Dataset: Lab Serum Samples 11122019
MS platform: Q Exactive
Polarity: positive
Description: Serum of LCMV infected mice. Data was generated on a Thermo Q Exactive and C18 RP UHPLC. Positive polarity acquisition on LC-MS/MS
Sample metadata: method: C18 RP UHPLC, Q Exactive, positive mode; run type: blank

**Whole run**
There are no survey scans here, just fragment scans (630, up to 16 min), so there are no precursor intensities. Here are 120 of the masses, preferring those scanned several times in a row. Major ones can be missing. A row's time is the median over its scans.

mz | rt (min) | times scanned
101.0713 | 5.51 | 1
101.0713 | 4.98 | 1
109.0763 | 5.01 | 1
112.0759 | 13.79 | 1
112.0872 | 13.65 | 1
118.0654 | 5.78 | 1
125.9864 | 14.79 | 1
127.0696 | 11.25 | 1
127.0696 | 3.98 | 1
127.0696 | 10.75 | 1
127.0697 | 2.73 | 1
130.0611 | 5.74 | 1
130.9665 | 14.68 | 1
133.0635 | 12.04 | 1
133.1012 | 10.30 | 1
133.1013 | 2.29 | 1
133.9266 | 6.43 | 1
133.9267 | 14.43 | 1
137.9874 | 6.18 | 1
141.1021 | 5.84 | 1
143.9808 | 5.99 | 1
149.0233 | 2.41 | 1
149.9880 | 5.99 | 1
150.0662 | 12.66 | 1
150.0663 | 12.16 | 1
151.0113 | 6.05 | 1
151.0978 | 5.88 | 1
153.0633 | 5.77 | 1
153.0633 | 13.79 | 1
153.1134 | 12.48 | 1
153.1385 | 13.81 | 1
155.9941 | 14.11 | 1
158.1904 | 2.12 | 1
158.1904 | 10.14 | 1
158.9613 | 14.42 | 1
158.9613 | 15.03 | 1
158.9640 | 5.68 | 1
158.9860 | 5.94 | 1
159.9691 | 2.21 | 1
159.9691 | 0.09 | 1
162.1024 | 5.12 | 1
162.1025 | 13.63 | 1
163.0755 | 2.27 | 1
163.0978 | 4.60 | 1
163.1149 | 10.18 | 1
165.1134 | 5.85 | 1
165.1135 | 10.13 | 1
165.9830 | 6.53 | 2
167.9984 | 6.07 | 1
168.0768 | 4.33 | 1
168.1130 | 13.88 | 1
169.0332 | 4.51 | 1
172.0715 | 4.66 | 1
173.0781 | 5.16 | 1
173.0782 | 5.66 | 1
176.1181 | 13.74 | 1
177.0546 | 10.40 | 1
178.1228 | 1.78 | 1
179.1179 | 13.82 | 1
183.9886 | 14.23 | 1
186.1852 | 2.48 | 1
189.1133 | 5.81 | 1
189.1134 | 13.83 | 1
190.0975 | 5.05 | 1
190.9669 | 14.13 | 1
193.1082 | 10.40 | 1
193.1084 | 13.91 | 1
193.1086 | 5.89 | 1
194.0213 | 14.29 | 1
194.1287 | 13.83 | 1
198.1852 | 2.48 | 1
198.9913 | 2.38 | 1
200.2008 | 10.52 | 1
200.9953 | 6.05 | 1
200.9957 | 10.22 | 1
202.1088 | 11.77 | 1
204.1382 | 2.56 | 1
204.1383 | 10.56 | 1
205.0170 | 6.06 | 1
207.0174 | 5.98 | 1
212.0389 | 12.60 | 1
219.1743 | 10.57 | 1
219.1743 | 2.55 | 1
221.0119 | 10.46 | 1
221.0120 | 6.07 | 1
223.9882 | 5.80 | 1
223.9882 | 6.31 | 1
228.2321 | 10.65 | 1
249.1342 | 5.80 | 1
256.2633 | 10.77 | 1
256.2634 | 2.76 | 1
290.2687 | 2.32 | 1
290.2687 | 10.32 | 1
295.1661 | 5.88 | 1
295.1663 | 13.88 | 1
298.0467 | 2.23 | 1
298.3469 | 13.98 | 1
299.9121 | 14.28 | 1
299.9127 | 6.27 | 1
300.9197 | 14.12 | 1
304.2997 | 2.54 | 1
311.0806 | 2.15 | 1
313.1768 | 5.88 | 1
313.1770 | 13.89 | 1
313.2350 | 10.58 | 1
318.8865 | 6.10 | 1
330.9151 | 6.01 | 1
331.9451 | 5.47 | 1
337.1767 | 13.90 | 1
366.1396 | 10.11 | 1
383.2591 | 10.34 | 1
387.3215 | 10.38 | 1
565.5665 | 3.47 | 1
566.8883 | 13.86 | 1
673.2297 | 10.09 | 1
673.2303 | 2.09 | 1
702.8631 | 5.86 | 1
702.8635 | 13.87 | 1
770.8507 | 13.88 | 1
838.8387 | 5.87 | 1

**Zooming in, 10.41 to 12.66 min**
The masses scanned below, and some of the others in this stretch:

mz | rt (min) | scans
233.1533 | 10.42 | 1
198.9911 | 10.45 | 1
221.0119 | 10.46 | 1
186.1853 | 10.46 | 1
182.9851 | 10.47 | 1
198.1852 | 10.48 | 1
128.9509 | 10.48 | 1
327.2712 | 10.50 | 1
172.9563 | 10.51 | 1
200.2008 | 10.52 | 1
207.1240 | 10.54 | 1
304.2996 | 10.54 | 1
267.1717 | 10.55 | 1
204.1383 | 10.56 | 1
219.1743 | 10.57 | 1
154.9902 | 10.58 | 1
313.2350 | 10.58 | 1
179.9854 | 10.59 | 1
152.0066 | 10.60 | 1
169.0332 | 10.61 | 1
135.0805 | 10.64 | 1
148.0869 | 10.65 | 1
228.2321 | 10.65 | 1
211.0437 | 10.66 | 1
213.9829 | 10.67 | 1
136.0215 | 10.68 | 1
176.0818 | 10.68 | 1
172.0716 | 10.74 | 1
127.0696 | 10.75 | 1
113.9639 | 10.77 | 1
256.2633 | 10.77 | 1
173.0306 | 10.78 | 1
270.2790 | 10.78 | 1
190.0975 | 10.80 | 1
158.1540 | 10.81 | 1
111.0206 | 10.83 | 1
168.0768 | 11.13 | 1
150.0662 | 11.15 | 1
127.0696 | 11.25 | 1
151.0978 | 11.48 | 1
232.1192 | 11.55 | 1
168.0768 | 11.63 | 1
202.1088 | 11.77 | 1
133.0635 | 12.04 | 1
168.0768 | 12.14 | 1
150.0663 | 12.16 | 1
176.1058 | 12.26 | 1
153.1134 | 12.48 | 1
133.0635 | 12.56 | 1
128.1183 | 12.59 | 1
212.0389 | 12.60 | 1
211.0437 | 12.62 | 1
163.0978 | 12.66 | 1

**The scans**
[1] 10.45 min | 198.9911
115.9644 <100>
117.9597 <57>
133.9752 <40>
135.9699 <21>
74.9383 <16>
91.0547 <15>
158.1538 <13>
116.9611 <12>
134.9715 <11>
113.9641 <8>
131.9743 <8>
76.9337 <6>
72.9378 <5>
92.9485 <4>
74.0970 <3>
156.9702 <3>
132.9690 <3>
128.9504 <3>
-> Reads as inorganic or metal-containing ion. (p = 0.80)

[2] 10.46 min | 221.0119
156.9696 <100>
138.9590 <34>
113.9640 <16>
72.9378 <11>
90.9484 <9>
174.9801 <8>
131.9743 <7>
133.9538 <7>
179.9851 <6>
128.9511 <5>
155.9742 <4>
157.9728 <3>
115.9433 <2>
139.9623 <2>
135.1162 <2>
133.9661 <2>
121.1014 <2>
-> Reads as inorganic or metal-containing ion. (p = 0.80)

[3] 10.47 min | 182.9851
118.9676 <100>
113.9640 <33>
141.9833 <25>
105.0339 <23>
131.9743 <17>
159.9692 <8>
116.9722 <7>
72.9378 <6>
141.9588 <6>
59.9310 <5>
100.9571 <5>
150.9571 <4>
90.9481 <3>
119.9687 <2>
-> Reads as inorganic or metal-containing ion. (p = 0.80)

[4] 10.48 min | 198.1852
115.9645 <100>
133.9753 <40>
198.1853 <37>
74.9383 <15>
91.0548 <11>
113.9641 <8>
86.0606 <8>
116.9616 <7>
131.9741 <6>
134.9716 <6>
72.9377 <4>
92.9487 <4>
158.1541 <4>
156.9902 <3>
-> Ion formula probably C12H24NO+. This spectrum alone may not be enough to confirm it. Much of the strong signal is not assigned to this ion.

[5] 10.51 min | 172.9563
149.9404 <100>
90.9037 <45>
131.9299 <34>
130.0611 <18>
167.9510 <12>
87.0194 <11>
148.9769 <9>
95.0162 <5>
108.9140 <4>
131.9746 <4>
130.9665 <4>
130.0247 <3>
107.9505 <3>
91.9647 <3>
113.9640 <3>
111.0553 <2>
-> Reads as inorganic or metal-containing ion. (p = 0.80)

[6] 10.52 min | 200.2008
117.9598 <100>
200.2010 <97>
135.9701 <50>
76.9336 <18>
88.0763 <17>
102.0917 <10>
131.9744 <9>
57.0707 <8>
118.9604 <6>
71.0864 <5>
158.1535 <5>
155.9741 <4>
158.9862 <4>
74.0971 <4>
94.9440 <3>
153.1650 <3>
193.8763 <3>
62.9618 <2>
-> C12H26NO+; most likely C12H25NO as [M+H]+. No structure assigned. Much of the strong signal is not assigned to this ion.

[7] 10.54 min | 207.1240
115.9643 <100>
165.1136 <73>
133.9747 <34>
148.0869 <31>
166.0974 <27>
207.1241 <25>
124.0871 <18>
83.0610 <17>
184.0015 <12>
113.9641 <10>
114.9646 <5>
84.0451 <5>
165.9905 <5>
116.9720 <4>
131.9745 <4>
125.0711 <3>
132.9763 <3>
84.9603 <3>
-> The ion is C10H15N4O+. (p = 0.95).
Annotated peaks: 207.1241 C10H15N4O+ precursor | 166.0974 C8H12N3O+ (C2H3N lost) | 165.1136 C8H13N4+ (C2H2O lost) | 148.0869 C8H10N3+ (C2H5NO lost) | 124.0871 C6H10N3+ (C4H5NO lost) | 84.0451 C4H6NO+ | 83.0610 C4H7N2+

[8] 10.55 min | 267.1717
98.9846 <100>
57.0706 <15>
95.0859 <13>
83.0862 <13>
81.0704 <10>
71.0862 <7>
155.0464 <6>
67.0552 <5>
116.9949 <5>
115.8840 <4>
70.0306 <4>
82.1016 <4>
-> C12H28O4P+; most likely C12H27O4P as [M+H]+. No structure assigned. (p = 0.89). Class: Organic phosphoric acids and derivatives. This scan alone may not settle the call.
Annotated peaks: 155.0464 C4H12O4P+ | 98.9846 H4O4P+ | 95.0859 C7H11+ | 83.0862 C6H11+ | 81.0704 C6H9+ | 71.0862 C5H11+ | 67.0552 C5H7+ | 57.0706 C4H9+
Structure candidates for C12H27O4P [M+H]+, most likely first: Dodecyl dihydrogen phosphate, CCCCCCCCCCCCOP(=O)(O)O, p=0.18 | none of these, p=0.82

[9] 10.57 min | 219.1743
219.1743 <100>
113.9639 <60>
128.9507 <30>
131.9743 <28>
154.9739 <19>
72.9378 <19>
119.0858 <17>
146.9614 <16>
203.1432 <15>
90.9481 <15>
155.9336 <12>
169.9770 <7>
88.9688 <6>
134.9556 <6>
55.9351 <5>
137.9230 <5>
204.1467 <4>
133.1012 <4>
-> Reads as inorganic or metal-containing ion. (p = 0.80)

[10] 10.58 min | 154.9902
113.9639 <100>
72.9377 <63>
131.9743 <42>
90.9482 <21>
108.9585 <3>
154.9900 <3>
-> Reads as inorganic or metal-containing ion. (p = 0.80)

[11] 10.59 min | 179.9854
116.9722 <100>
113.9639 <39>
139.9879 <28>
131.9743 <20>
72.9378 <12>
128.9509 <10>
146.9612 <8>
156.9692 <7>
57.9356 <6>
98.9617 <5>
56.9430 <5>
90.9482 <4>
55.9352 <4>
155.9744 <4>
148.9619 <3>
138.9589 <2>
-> Likely iron adduct ion: FeC5H6N3O+. (p = 0.97)

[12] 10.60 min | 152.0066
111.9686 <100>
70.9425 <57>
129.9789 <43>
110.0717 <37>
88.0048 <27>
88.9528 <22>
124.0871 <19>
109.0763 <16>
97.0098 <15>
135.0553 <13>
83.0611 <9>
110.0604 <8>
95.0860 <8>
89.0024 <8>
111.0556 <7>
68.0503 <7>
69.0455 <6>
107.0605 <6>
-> The ion is C3H3N3NaO3+. This ion alone may not settle the call. Much of the strong signal is not assigned to this ion.

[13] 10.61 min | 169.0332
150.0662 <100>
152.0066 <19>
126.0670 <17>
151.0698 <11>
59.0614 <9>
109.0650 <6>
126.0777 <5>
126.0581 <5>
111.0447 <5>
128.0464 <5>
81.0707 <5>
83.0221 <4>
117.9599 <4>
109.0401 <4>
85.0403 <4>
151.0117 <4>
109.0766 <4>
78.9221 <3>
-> Ion formula probably C3H6N4NaO3+. This spectrum alone may not be enough to confirm it. Much of the strong signal is not assigned to this ion.

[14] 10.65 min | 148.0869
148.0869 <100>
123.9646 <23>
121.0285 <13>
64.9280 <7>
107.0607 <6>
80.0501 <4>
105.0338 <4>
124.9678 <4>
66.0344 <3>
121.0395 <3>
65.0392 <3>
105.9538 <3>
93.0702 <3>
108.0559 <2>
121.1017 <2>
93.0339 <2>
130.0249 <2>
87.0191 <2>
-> C8H10N3+; most likely C8H9N3 as [M+H]+. No structure assigned.

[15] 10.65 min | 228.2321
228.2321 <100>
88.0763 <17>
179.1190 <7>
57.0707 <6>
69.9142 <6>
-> Tentatively Tetradecanamide, CCCCCCCCCCCCCC(N)=O or a related isomer (C14H29NO, [M+H]+). (p = 0.52).
Annotated peaks: 228.2321 C14H30NO+ precursor | 88.0763 C4H10NO+ | 57.0707 C4H9+
Structure candidates for C14H29NO [M+H]+, most likely first: Tetradecanamide, CCCCCCCCCCCCCC(N)=O, p=0.48 | 4-decylmorpholine, CCCCCCCCCCN1CCOCC1, p=0.06 | CC(=O)NCCCCCCCCCC(C)C (in silico), p=0.04 | N-dodecylacetamide, CCCCCCCCCCCCNC(C)=O, p=0.04 | none of these, p=0.38

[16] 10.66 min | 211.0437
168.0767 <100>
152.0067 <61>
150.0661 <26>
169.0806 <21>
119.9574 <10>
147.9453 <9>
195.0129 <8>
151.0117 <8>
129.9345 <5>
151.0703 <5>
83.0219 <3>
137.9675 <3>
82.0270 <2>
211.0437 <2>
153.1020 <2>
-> No formula scored well. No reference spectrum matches.

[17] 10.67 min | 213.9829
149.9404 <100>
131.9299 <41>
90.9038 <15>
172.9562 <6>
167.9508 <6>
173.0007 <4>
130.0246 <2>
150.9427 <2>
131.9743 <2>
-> Reads as inorganic or metal-containing ion. (p = 0.80)

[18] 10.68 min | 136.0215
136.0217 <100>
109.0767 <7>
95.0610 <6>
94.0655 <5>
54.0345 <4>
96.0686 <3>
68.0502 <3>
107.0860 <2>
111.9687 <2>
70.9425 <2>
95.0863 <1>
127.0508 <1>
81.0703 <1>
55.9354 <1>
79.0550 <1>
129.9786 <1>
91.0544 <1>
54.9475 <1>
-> No formula scored well. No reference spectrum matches.

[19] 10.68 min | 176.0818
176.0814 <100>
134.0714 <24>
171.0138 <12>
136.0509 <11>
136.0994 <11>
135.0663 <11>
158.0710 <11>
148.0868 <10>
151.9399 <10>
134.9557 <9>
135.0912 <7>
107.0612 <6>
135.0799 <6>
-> C9H10N3O+; most likely C9H9N3O as [M+H]+. No structure assigned. (p = 0.86).
Annotated peaks: 176.0814 C9H10N3O+ precursor | 158.0710 C9H8N3+ (H2O lost) | 148.0868 C8H10N3+ (CO lost) | 136.0509 C6H6N3O+ (C3H4 lost) | 135.0799 C7H9N3+• | 134.0714 C7H8N3+ (C2H2O lost) | 107.0612 C6H7N2+ (C3H3NO lost)

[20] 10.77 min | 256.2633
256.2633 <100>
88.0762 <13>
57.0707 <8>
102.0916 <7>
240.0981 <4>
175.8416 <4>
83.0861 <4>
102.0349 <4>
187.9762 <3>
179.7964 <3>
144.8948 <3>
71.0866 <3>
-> Tentatively 4-Dodecylmorpholine, CCCCCCCCCCCCN1CCOCC1 or a related isomer (C16H33NO, [M+H]+). (p = 0.57).
Annotated peaks: 256.2633 C16H34NO+ precursor | 102.0916 C5H12NO+ | 88.0762 C4H10NO+ | 83.0861 C6H11+ | 71.0866 C5H11+ | 57.0707 C4H9+
Structure candidates for C16H33NO [M+H]+, most likely first: 4-Dodecylmorpholine, CCCCCCCCCCCCN1CCOCC1, p=0.28 | Palmitamide, CCCCCCCCCCCCCCCC(N)=O, p=0.04 | none of these, p=0.68

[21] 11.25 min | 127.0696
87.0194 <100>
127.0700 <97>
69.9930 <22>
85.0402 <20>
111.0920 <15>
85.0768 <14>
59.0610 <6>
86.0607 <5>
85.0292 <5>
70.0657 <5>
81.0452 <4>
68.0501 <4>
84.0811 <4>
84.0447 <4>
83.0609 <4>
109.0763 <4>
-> No formula scored well. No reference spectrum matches.

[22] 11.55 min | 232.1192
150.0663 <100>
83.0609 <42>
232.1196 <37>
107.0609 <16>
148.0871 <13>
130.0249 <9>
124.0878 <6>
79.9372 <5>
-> C11H14N5O+; most likely C11H13N5O as [M+H]+. No structure assigned. This scan alone may not settle the call. (p = 0.78).
Annotated peaks: 232.1196 C11H14N5O+ precursor | 150.0663 C7H8N3O+ (C4H6N2 lost) | 148.0871 C8H10N3+ (C3H4N2O lost) | 124.0878 C6H10N3+ | 107.0609 C6H7N2+ | 83.0609 C4H7N2+

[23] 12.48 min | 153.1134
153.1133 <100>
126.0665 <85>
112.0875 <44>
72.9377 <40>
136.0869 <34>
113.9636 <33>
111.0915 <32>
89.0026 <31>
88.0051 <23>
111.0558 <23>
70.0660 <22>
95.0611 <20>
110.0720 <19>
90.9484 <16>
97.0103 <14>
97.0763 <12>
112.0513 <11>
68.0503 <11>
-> The ion is C7H13N4+. This scan alone may not settle the call.

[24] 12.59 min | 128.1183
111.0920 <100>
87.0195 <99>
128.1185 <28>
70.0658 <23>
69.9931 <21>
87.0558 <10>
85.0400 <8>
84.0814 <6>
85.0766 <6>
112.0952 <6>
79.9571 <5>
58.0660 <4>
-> The ion is C6H14N3+. This ion alone may not settle the call.

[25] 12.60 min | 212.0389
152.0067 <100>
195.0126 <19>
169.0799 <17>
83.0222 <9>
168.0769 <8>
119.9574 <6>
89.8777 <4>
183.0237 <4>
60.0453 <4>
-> C4H7N5NaO4+; most likely C4H7N5O4 as [M+Na]+. No structure assigned. (p = 0.89).
Annotated peaks: 195.0126 C4H4N4NaO4+ (NH3 lost) | 152.0067 C3H3N3NaO3+ (CH4N2O lost)
Structure candidates for C4H7N5O4 [M+Na]+, most likely first: tetrauret, NC(=O)NC(=O)NC(=O)NC(N)=O, p=0.11 | none of these, p=0.89

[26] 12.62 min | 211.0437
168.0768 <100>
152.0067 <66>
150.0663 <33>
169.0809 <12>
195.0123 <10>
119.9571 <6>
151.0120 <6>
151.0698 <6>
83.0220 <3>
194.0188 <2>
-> No formula scored well. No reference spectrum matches.

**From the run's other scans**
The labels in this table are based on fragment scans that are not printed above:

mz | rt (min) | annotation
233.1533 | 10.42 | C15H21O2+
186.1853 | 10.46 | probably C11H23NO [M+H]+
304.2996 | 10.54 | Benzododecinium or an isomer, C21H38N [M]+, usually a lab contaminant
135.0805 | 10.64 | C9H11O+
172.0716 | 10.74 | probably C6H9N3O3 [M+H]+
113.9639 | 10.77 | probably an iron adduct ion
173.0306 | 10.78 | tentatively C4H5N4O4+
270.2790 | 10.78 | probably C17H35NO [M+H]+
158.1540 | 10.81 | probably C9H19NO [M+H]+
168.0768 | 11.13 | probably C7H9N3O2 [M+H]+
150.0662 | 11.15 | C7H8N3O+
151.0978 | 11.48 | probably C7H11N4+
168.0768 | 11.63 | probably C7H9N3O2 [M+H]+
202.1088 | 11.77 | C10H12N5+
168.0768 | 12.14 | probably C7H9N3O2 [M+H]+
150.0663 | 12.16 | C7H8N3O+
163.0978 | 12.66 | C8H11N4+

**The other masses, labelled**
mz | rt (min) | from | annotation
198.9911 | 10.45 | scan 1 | probably an inorganic or metal-containing ion
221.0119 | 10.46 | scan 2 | probably an inorganic or metal-containing ion
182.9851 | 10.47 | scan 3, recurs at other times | probably an inorganic or metal-containing ion (perhaps background, or a peak's tail)
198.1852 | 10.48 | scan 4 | tentatively C12H24NO+ (the spectrum may be mixed)
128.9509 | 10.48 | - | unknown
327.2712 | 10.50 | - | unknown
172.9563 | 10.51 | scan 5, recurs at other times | probably an inorganic or metal-containing ion (perhaps background, or a peak's tail)
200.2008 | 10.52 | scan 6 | probably C12H25NO [M+H]+ (the spectrum may be mixed)
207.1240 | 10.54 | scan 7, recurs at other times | C10H15N4O+ (perhaps background, or a peak's tail)
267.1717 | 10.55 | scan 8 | probably C12H27O4P [M+H]+
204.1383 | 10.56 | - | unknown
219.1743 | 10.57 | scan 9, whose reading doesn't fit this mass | unknown
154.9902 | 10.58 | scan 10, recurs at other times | probably an inorganic or metal-containing ion (perhaps background, or a peak's tail)
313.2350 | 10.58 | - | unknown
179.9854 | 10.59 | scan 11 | probably an iron adduct ion
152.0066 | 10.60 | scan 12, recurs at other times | probably C3H3N3NaO3+ (the spectrum may be mixed) (perhaps background, or a peak's tail)
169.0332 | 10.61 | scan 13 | tentatively C3H6N4NaO3+ (the spectrum may be mixed)
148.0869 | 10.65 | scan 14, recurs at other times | probably C8H9N3 [M+H]+ (perhaps background, or a peak's tail)
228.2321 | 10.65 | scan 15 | tentatively Tetradecanamide or an isomer, C14H29NO [M+H]+, usually a lab contaminant
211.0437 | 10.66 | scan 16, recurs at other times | unknown (perhaps background, or a peak's tail)
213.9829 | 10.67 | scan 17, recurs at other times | probably an inorganic or metal-containing ion (perhaps background, or a peak's tail)
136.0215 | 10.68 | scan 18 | unknown
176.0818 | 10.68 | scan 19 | probably C9H9N3O [M+H]+
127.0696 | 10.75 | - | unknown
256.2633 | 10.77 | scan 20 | tentatively 4-Dodecylmorpholine or an isomer, C16H33NO [M+H]+, usually a lab contaminant
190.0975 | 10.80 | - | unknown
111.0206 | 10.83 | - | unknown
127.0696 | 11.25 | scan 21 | unknown
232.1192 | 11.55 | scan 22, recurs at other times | probably C11H13N5O [M+H]+ (perhaps background, or a peak's tail)
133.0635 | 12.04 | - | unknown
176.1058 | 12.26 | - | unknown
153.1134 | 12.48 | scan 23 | probably C7H13N4+
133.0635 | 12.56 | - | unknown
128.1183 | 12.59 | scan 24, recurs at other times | probably C6H14N3+ (perhaps background, or a peak's tail)
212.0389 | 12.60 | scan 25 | probably C4H7N5O4 [M+Na]+
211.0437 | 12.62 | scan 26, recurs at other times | unknown (perhaps background, or a peak's tail)